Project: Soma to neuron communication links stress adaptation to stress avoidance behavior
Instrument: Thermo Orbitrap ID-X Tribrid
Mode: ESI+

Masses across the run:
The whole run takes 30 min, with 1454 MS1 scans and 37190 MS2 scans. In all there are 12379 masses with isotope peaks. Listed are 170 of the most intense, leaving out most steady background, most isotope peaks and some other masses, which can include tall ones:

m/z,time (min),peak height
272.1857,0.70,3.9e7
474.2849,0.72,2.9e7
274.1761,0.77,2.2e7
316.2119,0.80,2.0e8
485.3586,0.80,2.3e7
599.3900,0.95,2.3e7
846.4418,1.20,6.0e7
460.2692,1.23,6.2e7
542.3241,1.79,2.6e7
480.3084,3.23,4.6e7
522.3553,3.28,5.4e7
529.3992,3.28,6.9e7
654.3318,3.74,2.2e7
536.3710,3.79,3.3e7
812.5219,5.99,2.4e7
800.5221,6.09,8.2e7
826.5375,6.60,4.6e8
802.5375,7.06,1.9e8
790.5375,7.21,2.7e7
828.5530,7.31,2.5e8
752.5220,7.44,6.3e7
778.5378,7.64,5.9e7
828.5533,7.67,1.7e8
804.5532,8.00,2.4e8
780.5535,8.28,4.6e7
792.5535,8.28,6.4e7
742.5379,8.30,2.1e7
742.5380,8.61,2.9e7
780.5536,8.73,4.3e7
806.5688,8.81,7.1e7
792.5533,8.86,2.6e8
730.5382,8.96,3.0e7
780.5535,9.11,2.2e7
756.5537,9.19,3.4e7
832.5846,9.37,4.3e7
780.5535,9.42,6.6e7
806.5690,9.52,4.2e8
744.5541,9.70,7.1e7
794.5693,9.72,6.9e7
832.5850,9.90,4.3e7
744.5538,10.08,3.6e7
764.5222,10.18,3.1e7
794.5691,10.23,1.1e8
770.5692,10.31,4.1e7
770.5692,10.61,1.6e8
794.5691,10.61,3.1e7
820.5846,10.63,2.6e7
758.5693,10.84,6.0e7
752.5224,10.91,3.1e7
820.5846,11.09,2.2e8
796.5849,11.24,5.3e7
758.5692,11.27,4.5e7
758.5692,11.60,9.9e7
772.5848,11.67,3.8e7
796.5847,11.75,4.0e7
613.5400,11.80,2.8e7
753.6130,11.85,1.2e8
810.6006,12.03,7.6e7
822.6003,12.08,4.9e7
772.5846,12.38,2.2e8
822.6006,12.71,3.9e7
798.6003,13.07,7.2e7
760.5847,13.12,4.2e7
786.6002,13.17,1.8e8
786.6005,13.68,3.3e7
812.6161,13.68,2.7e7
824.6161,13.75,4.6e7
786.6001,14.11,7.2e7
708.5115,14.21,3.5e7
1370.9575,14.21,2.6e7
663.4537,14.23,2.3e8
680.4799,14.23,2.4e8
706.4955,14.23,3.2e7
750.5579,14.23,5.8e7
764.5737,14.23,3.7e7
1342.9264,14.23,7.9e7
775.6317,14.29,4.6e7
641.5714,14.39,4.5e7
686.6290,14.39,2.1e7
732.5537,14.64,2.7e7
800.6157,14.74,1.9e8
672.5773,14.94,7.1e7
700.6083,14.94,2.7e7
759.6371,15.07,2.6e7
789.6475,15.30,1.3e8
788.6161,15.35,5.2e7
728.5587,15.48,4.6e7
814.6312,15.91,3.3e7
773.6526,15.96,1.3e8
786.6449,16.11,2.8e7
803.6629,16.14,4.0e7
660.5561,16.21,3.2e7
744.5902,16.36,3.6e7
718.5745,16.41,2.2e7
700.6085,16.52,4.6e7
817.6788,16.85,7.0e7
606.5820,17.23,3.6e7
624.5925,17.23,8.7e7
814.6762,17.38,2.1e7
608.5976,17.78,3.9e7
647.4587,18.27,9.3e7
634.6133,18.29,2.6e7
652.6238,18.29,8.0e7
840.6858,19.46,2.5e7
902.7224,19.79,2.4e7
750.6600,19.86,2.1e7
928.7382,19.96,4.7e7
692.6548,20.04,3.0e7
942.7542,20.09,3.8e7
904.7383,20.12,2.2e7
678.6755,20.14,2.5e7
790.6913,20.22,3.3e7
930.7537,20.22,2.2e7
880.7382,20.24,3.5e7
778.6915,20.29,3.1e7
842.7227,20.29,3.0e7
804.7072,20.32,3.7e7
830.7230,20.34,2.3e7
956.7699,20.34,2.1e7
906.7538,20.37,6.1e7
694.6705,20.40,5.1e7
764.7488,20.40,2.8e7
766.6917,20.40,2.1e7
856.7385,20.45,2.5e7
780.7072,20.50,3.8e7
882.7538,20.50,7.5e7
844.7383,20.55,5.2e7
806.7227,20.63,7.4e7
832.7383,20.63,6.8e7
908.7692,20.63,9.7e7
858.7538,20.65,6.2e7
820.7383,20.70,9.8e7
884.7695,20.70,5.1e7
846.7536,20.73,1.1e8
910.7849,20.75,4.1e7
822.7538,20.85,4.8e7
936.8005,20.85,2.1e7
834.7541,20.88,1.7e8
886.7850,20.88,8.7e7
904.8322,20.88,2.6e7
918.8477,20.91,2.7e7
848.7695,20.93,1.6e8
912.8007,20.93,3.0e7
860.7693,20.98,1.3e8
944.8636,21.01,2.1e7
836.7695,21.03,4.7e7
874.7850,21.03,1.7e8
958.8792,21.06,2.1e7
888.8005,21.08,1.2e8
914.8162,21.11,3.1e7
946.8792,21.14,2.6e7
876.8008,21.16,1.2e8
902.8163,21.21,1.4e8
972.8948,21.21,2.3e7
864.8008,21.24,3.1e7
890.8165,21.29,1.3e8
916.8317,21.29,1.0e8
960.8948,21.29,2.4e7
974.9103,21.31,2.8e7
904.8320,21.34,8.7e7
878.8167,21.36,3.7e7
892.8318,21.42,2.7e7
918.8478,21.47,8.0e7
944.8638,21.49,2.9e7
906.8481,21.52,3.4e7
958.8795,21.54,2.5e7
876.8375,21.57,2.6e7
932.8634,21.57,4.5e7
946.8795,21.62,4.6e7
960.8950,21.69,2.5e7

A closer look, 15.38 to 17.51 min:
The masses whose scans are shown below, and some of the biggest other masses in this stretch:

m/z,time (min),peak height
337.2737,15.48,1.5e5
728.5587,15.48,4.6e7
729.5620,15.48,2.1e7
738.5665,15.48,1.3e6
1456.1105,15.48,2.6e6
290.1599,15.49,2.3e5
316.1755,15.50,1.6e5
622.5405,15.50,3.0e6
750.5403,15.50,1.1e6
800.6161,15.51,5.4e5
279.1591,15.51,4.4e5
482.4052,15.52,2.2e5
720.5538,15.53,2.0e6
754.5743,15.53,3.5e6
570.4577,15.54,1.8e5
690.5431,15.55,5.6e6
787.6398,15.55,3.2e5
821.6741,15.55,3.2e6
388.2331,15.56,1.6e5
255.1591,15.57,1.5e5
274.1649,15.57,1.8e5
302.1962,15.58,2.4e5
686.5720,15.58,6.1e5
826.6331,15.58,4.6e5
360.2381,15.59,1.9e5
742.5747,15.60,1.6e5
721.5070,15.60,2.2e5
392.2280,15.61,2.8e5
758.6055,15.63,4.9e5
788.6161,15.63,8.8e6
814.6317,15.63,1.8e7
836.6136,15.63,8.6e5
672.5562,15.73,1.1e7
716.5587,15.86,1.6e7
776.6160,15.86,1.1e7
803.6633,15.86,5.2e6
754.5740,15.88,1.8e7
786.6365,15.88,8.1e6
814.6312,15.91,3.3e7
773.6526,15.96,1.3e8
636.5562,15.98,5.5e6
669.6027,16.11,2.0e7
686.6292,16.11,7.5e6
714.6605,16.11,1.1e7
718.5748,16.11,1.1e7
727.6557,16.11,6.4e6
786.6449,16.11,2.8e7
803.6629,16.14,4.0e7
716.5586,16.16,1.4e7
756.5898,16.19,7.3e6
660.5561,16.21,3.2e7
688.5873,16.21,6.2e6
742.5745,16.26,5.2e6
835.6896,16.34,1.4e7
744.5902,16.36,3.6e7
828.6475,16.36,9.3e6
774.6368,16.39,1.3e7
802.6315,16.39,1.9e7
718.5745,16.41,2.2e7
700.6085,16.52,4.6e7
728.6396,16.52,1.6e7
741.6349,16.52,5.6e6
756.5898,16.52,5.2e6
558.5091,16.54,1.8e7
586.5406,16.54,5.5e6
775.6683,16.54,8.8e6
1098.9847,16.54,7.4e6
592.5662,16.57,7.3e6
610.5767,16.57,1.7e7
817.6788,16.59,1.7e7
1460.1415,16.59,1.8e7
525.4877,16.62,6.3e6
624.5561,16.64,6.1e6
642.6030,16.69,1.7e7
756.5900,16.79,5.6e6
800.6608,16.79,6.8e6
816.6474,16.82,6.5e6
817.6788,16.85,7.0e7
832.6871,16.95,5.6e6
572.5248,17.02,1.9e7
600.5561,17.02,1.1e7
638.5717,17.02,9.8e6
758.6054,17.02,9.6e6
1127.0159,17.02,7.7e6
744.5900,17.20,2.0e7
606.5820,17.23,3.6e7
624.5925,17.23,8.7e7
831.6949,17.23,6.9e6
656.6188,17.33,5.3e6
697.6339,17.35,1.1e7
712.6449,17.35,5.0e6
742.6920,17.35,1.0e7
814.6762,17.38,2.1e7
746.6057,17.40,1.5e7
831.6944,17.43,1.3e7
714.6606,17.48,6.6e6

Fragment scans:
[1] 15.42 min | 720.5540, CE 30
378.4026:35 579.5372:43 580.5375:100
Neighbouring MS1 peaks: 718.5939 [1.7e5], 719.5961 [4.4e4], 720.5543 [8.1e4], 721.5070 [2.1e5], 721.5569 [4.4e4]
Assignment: Best ion formula, uncertain: C39H79NO8P+. A better scan would help confirm this.

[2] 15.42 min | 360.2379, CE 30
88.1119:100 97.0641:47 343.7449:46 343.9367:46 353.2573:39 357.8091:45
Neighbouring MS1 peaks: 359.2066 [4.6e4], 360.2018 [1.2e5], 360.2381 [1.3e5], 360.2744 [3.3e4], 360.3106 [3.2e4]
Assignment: Composition C18H34NO6+; not identified further. A better scan would help confirm this. Some main peaks are unassigned, so the spectrum may be mixed. The spectrum may be mixed.

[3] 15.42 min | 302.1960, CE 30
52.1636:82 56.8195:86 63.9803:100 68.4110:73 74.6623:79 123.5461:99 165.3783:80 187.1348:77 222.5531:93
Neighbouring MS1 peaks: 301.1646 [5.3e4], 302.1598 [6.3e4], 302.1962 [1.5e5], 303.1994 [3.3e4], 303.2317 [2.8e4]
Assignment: Best ion formula, uncertain: C15H28NO5+. A better scan would help confirm this. Some main peaks are unassigned, so the spectrum may be mixed.

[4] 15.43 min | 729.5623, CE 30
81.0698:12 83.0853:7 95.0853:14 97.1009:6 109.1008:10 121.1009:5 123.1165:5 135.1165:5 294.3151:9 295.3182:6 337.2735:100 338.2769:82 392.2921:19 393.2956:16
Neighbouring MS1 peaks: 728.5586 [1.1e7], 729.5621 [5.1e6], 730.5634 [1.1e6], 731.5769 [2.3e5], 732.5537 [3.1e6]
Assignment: Likely the lipid PE O-36:3 (C41H78NO7P, [M+H]+). The selected precursor is its M+1 isotope peak. Estimated probability 0.85.

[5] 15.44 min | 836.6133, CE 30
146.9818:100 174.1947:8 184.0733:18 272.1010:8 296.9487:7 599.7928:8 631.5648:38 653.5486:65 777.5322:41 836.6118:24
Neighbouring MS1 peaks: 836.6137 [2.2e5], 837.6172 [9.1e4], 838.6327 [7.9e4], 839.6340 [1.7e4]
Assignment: Likely the lipid PC 38:2 (C46H88NO8P, [M+Na]+). This ion alone may not settle the call. Estimated probability 0.85.
Fragment ions: 146.9818 C2H5NaO4P+; 272.1010 C10H20NNaO4P+; 631.5648 C41H75O4+; 836.6118 C46H88NNaO8P+ (precursor)

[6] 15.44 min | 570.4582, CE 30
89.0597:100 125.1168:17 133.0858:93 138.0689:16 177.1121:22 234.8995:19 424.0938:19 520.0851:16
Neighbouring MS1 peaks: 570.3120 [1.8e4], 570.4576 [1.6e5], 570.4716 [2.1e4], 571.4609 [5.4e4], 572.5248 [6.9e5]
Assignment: Likely formula C29H60O9 ([M+NH4]+, ion C29H64NO9+). Estimated probability 0.91. Class: Organooxygen compounds.
Fragment ions: 89.0597 C4H9O2+; 133.0858 C6H13O3+; 177.1121 C8H17O4+
Structure candidates for C29H60O9 [M+NH4]+, most likely first: CCCCCCCCCCCC(C)OCCOCCOCCOCCOCCOCCOCCOCCO: 0.26; CCCCCCCCCCCCCOCCOCCOCCOCCOCCOCCOCCOCCO: 0.14; CCCCCCCCCCC(CC)OCCOCCOCCOCCOCCOCCOCCOCCO (in silico): 0.04; CCCCCCC(CCCCCC)OCCOCCOCCOCCOCCOCCOCCOCCO (in silico): 0.03; other: 0.53

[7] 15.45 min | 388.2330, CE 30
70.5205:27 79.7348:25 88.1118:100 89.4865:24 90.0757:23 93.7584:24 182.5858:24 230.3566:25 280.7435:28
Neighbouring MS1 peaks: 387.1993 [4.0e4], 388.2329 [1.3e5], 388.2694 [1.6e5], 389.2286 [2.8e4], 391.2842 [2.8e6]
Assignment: Best ion formula, uncertain: C19H34NO7+. This ion alone may not settle the call. Some main peaks are unassigned, so the spectrum may be mixed. The spectrum may be mixed.

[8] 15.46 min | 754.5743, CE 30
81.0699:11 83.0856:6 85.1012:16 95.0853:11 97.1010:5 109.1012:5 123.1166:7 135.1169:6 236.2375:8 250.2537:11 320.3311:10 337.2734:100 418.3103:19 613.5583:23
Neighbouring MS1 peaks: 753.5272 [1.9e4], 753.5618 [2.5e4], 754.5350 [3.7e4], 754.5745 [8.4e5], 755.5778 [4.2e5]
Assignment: Lipid PE O-38:4 (C43H80NO7P, [M+H]+); chains and positions are not fixed. Estimated probability 0.95.
Fragment ions: 81.0699 C6H9+; 83.0856 C6H11+; 85.1012 C6H13+; 95.0853 C7H11+; 97.1010 C7H13+; 109.1012 C8H13+; 123.1166 C9H15+; 135.1169 C10H15+; 236.2375 C16H30N+; 320.3311 C22H42N+; 337.2734 C21H37O3+

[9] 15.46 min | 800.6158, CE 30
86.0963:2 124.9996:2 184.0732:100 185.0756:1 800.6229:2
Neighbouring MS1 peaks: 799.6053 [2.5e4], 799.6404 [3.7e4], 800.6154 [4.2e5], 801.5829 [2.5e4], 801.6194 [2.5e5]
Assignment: Likely formula C45H86NO8P ([M+H]+, ion C45H87NO8P+). Estimated probability 0.98. Class: Glycerophospholipids.
Fragment ions: 184.0732 C5H15NO4P+; 800.6229 C45H87NO8P+ (precursor)

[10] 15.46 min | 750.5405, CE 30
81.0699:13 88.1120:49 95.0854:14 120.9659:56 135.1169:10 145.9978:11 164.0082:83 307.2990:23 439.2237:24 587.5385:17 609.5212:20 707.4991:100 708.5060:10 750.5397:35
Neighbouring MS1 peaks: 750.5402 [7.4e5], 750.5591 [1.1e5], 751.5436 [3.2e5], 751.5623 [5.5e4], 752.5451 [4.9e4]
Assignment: Likely formula C41H78NO7P ([M+Na]+, ion C41H78NNaO7P+). Estimated probability 0.81. Class: Glycerophospholipids.
Fragment ions: 81.0699 C6H9+; 88.1120 C5H14N+; 95.0854 C7H11+; 135.1169 C10H15+; 145.9978 C2H6NNaO3P+; 164.0082 C2H8NNaO4P+; 307.2990 C21H39O+; 587.5385 C39H71O3+ (C2H7NNaO4P lost); 707.4991 C39H73NaO7P+ (C2H5N lost); 750.5397 C41H78NNaO7P+ (precursor)

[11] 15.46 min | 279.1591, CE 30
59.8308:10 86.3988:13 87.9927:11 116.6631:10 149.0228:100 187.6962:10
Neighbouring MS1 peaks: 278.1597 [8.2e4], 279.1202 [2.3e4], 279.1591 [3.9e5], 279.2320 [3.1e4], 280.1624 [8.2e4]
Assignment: Composition C16H23O4+; not identified further. Estimated probability 0.98. Class: Benzene and substituted derivatives. A better scan would help confirm this.
Fragment ions: 149.0228 C8H5O3+ (C8H18O lost)
Structure candidates for C16H22O4 [M+H]+, most likely first: Dibutyl phthalate, CCCCOC(=O)c1ccccc1C(=O)OCCCC: 0.23; Diisobutyl phthalate, CC(C)COC(=O)c1ccccc1C(=O)OCC(C)C: 0.04; Octyl hydrogen phthalate, CCCCCCCCOC(=O)c1ccccc1C(=O)O: 0.03; other: 0.70

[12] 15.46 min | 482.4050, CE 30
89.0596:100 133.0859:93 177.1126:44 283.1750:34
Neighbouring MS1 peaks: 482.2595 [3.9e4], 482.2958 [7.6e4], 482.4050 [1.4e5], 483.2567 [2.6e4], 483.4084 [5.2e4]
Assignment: Likely formula C25H52O7 ([M+NH4]+, ion C25H56NO7+). Estimated probability 0.93. Class: Organooxygen compounds.
Fragment ions: 283.1750 C12H27O7+ (C13H29N lost)
Structure candidates for C25H52O7 [M+NH4]+, most likely first: CCCCCCCCCCCCCOCCOCCOCCOCCOCCOCCO: 0.28; CCCCCCCCCCCC(C)OCCOCCOCCOCCOCCOCCO (in silico): 0.06; other: 0.66

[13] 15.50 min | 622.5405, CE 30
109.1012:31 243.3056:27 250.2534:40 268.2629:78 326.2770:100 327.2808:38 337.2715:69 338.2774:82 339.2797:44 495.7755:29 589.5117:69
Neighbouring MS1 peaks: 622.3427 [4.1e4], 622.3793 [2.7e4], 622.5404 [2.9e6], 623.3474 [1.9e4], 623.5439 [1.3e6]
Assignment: Composition C38H72NO5+; not identified further. A better scan would help confirm this.

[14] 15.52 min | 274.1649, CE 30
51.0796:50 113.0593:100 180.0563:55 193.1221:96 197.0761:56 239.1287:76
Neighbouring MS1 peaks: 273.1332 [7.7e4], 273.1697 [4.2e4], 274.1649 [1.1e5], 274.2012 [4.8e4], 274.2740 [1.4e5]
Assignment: Best ion formula, uncertain: C13H24NO5+. A better scan would help confirm this. The spectrum may be mixed.

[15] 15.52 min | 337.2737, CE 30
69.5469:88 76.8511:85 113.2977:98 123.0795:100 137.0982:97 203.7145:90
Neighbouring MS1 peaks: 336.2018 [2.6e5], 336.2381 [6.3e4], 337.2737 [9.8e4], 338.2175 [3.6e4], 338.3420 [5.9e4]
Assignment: Best ion formula, uncertain: C21H37O3+. May be an in-source fragment. Some main peaks are unassigned, so the spectrum may be mixed.

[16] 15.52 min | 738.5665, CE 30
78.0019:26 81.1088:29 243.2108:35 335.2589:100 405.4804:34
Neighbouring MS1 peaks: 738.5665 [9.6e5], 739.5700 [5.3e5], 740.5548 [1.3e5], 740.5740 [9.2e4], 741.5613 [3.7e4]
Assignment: Composition C46H76NO6+; not identified further. A better scan would help confirm this.

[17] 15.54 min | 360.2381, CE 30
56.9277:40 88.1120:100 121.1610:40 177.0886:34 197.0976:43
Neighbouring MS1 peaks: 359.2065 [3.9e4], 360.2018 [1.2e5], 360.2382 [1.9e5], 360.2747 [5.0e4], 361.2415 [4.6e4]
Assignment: Composition C18H34NO6+; not identified further. A better scan would help confirm this. The spectrum may be mixed.

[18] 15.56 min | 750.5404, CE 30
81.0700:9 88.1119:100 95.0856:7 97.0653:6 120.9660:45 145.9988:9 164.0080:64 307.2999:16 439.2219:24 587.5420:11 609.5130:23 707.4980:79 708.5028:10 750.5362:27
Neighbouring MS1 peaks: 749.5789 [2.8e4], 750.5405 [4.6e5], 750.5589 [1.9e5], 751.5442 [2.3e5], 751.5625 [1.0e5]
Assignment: Likely formula C41H78NO7P ([M+Na]+, ion C41H78NNaO7P+). Estimated probability 0.80. Class: Glycerophospholipids.
Fragment ions: 81.0700 C6H9+; 88.1119 C5H14N+; 95.0856 C7H11+; 97.0653 C6H9O+; 164.0080 C2H8NNaO4P+; 307.2999 C21H39O+; 439.2219 C21H37NaO6P+; 707.4980 C39H73NaO7P+ (C2H5N lost); 750.5362 C41H78NNaO7P+ (precursor)

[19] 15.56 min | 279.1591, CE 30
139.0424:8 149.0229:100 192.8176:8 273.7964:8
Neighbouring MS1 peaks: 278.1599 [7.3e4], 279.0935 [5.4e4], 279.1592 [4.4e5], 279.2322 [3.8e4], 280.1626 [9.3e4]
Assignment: Best ion formula, uncertain: C16H23O4+. Estimated probability 0.89. Class: Benzene and substituted derivatives.
Fragment ions: 149.0229 C8H5O3+ (C8H18O lost)
Structure candidates for C16H22O4 [M+H]+, most likely first: Dibutyl phthalate, CCCCOC(=O)c1ccccc1C(=O)OCCCC: 0.26; Octyl hydrogen phthalate, CCCCCCCCOC(=O)c1ccccc1C(=O)O: 0.05; Diisobutyl phthalate, CC(C)COC(=O)c1ccccc1C(=O)OCC(C)C: 0.05; other: 0.64

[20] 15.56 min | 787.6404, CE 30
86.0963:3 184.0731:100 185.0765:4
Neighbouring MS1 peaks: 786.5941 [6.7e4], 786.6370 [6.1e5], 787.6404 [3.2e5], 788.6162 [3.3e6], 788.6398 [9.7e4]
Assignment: Best ion formula, uncertain: C45H89NO7P+.

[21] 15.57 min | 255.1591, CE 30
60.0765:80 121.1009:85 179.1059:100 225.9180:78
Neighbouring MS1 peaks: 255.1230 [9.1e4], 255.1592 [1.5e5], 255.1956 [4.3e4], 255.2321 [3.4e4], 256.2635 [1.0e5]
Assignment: Best ion formula, uncertain: C14H23O4+. A better scan would help confirm this. Estimated probability 0.89. The spectrum may be mixed.
Fragment ions: 121.1009 C9H13+ (C5H10O4 lost); 179.1059 C11H15O2+ (C3H8O2 lost)

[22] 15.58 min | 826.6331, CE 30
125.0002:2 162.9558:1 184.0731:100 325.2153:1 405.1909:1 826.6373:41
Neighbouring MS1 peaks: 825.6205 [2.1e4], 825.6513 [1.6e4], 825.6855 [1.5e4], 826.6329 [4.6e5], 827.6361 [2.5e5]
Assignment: Best ion formula, uncertain: C47H89NO8P+.
Fragment ions: 184.0731 C5H15NO4P+; 826.6373 C47H89NO8P+ (precursor)

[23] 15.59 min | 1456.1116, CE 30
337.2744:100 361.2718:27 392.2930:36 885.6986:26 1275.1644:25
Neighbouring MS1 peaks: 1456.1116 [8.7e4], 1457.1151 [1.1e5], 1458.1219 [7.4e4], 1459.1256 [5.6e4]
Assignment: Likely the lipid PE O-36:3 (C41H78NO7P, [2M+H]+). This ion alone may not settle the call. Estimated probability 0.88.
Fragment ions: 392.2930 C27H38NO+; 1275.1644 C80H157NO7P+ (C2NO7P lost)

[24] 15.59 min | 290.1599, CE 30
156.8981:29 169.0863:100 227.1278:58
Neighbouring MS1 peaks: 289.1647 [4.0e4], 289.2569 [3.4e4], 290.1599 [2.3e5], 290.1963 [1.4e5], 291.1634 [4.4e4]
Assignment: Best ion formula, uncertain: C13H24NO6+. Estimated probability 0.71.
Fragment ions: 169.0863 C9H13O3+ (C4H11NO3 lost); 227.1278 C12H19O4+ (CH5NO2 lost)
Structure candidates for C13H23NO6 [M+H]+, most likely first: diethyl 2-[(2S)-4-methyl-1-nitropentan-2-yl]propanedioate, CCOC(=O)C(C(=O)OCC)C(CC(C)C)C[N+](=O)[O-]: 0.18; other: 0.82

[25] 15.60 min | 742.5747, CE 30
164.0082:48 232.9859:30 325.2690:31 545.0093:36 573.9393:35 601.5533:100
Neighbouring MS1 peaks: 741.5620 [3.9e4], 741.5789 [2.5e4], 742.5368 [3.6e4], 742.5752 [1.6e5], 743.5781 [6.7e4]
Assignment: Best ion formula, uncertain: C42H81NO7P+.

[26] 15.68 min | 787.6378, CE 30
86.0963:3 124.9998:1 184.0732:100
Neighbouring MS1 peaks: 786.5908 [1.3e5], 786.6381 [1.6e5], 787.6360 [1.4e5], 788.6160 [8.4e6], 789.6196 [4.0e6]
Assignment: Best ion formula, uncertain: C45H89NO7P+.

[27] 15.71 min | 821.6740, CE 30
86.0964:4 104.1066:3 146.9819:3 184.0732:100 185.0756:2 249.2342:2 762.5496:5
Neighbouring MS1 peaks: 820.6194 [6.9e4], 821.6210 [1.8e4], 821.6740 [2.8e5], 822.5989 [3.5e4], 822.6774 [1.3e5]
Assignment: Likely formula C45H93N2O8P ([M+H]+, ion C45H94N2O8P+). Estimated probability 0.83.
Fragment ions: 184.0732 C5H15NO4P+

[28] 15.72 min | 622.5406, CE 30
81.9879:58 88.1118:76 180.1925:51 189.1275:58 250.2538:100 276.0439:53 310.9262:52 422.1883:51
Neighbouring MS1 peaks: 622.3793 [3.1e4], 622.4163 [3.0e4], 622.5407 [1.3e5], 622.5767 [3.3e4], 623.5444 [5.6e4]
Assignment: Best ion formula, uncertain: C38H72NO5+. A better scan would help confirm this.

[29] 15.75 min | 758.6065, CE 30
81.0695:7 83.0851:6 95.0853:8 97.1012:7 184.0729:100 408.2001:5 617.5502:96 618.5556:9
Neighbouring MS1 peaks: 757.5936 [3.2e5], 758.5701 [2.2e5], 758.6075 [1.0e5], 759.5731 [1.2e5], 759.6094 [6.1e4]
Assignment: Likely formula C43H84NO7P ([M+H]+, ion C43H85NO7P+). Estimated probability 0.84. Class: Glycerophospholipids. The spectrum may be mixed.
Fragment ions: 81.0695 C6H9+; 83.0851 C6H11+; 95.0853 C7H11+; 97.1012 C7H13+; 184.0729 C5H15NO4P+; 617.5502 C40H73O4+

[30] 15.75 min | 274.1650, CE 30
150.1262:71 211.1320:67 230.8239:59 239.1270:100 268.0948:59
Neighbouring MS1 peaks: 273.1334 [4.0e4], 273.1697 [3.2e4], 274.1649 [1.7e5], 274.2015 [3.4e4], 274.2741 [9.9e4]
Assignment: Composition C13H24NO5+; not identified further. A better scan would help confirm this.

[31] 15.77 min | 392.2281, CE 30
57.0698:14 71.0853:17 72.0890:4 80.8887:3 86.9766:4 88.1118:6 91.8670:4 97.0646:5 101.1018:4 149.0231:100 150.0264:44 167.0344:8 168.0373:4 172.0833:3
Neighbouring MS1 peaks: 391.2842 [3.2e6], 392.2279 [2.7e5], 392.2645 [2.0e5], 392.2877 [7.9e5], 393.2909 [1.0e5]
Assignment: Best ion formula, uncertain: C18H34NO8+. This spectrum alone may not be enough to confirm it. Estimated probability 0.72. The spectrum may be mixed.
Fragment ions: 57.0698 C4H9+; 71.0853 C5H11+; 97.0646 C6H9O+; 149.0231 C8H5O3+; 167.0344 C8H7O4+

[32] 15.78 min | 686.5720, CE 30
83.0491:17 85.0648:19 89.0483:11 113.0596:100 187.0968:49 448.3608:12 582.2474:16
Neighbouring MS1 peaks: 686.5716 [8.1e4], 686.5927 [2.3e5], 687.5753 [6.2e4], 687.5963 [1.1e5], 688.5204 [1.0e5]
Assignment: Best ion formula, uncertain: C43H76NO5+. The spectrum may be mixed.
Fragment ions: 83.0491 C5H7O+; 85.0648 C5H9O+; 113.0596 C6H9O2+; 187.0968 C9H15O4+

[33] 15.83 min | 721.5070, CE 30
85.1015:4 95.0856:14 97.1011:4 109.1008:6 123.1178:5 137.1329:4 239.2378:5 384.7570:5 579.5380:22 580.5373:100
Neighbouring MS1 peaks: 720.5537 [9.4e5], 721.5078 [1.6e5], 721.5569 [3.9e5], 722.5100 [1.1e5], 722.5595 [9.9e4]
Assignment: Fragments with one fitting formula: 109.1008 C8H13+, 95.0856 C7H11+. The spectrum may be mixed.

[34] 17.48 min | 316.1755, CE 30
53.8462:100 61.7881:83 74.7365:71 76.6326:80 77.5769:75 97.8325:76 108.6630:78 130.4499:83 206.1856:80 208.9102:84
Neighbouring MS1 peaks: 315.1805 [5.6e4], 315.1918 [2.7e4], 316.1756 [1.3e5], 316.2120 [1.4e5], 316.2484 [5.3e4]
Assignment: Best ion formula, uncertain: C15H26NO6+. This ion alone may not settle the call. Some main peaks are unassigned, so the spectrum may be mixed. The spectrum may be mixed.

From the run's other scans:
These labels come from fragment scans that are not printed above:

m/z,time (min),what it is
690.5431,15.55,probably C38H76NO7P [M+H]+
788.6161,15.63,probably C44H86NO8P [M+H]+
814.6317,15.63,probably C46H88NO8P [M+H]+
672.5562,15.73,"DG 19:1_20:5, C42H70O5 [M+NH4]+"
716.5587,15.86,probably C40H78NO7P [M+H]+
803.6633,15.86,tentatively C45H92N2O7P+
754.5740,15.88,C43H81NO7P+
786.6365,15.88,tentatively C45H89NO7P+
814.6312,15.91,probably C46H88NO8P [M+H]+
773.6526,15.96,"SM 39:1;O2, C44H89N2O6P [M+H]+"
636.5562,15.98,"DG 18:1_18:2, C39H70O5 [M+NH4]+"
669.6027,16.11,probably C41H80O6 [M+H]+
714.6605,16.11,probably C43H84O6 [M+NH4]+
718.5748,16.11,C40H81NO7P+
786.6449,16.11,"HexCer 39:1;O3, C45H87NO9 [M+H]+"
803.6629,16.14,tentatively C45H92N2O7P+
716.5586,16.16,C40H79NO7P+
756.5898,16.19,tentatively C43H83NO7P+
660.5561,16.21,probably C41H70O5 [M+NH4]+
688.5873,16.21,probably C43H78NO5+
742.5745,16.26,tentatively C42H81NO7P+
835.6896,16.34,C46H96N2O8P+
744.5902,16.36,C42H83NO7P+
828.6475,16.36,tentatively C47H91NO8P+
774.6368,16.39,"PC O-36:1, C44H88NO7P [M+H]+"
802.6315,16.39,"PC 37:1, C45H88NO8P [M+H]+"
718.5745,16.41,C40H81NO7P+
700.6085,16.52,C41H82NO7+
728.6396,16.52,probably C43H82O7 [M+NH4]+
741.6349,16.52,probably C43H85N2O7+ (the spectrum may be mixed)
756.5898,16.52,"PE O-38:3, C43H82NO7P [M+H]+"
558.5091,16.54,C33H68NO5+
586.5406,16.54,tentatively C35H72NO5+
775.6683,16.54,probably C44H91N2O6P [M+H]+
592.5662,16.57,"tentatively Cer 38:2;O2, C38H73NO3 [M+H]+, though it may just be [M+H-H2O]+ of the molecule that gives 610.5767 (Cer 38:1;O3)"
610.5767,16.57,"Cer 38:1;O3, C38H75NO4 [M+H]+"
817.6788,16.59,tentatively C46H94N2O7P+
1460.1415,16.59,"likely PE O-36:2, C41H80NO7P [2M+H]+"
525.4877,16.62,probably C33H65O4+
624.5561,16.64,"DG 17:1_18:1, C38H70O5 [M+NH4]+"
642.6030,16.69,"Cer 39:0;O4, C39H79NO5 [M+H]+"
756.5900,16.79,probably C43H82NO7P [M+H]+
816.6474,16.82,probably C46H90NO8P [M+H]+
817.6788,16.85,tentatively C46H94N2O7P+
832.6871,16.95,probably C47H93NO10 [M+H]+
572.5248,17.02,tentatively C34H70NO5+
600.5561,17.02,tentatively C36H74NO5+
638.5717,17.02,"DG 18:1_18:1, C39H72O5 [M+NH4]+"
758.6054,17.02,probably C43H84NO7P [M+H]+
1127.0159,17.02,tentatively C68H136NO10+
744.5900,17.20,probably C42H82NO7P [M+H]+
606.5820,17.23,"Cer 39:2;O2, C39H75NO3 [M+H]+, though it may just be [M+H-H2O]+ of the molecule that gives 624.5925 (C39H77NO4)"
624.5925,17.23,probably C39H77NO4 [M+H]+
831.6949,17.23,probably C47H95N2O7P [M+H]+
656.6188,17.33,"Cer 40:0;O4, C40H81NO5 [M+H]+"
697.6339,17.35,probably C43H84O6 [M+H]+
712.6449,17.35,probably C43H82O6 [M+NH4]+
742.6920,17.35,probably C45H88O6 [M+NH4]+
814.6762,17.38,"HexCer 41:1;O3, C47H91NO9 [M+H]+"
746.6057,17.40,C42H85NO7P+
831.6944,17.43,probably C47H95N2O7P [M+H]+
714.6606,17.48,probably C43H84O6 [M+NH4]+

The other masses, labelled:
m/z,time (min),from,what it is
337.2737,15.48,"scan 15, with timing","C21H37O3+, probably an in-source fragment of the molecule that gives 1456.1105 (likely PE O-36:3)"
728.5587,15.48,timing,probably [M+H]+ of the molecule that gives 1456.1105 (likely PE O-36:3)
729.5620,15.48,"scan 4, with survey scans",probably an isotope peak of 728.5587
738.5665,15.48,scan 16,probably C46H76NO6+
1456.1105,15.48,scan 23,"likely PE O-36:3, C41H78NO7P [2M+H]+"
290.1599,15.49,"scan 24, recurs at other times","tentatively C13H24NO6+ (perhaps background, or a peak's tail)"
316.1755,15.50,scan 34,tentatively C15H26NO6+ (the spectrum may be mixed)
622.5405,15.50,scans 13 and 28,probably C38H72NO5+
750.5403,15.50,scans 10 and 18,probably C41H78NO7P [M+Na]+
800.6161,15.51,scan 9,probably C45H86NO8P [M+H]+
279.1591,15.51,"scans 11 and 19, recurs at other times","probably C16H23O4+ (perhaps background, or a peak's tail)"
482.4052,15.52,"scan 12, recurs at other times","probably C25H52O7 [M+NH4]+ (perhaps background, or a peak's tail)"
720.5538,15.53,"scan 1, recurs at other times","tentatively C39H79NO8P+ (perhaps background, or a peak's tail)"
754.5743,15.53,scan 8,"PE O-38:4, C43H80NO7P [M+H]+"
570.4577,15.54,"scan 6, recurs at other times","probably C29H60O9 [M+NH4]+ (perhaps background, or a peak's tail)"
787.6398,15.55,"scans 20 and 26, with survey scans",probably an isotope peak of 786.6369
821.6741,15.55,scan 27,probably C45H93N2O8P [M+H]+
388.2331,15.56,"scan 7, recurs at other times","tentatively C19H34NO7+ (the spectrum may be mixed) (perhaps background, or a peak's tail)"
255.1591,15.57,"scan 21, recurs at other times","tentatively C14H23O4+ (the spectrum may be mixed) (perhaps background, or a peak's tail)"
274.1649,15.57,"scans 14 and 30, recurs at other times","tentatively C13H24NO5+ (the spectrum may be mixed) (perhaps background, or a peak's tail)"
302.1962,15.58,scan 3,tentatively C15H28NO5+ (the spectrum may be mixed)
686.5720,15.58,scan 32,tentatively C43H76NO5+ (the spectrum may be mixed)
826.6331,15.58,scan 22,tentatively C47H89NO8P+
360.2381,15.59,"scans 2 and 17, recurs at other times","probably C18H34NO6+ (the spectrum may be mixed) (perhaps background, or a peak's tail)"
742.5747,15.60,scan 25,tentatively C42H81NO7P+
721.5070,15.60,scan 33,no label
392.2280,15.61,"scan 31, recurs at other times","tentatively C18H34NO8+ (the spectrum may be mixed) (perhaps background, or a peak's tail)"
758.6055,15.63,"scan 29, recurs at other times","probably C43H84NO7P [M+H]+ (the spectrum may be mixed) (perhaps background, or a peak's tail)"
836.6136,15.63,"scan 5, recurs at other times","likely PC 38:2, C46H88NO8P [M+Na]+ (perhaps background, or a peak's tail)"
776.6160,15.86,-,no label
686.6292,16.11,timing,probably [M+NH4]+ of the molecule that gives 669.6027 (C41H80O6)
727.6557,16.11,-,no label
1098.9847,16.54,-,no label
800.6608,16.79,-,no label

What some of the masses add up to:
- At 15.48 min, 3 masses probably come from one molecule, likely PE O-36:3 (C41H78NO7P): 1456.1105 [2M+H]+, 728.5587 [M+H]+ and 337.2737 fragment.
- At 16.11 min, 2 masses probably come from one molecule, C41H80O6: 669.6027 [M+H]+ and 686.6292 [M+NH4]+.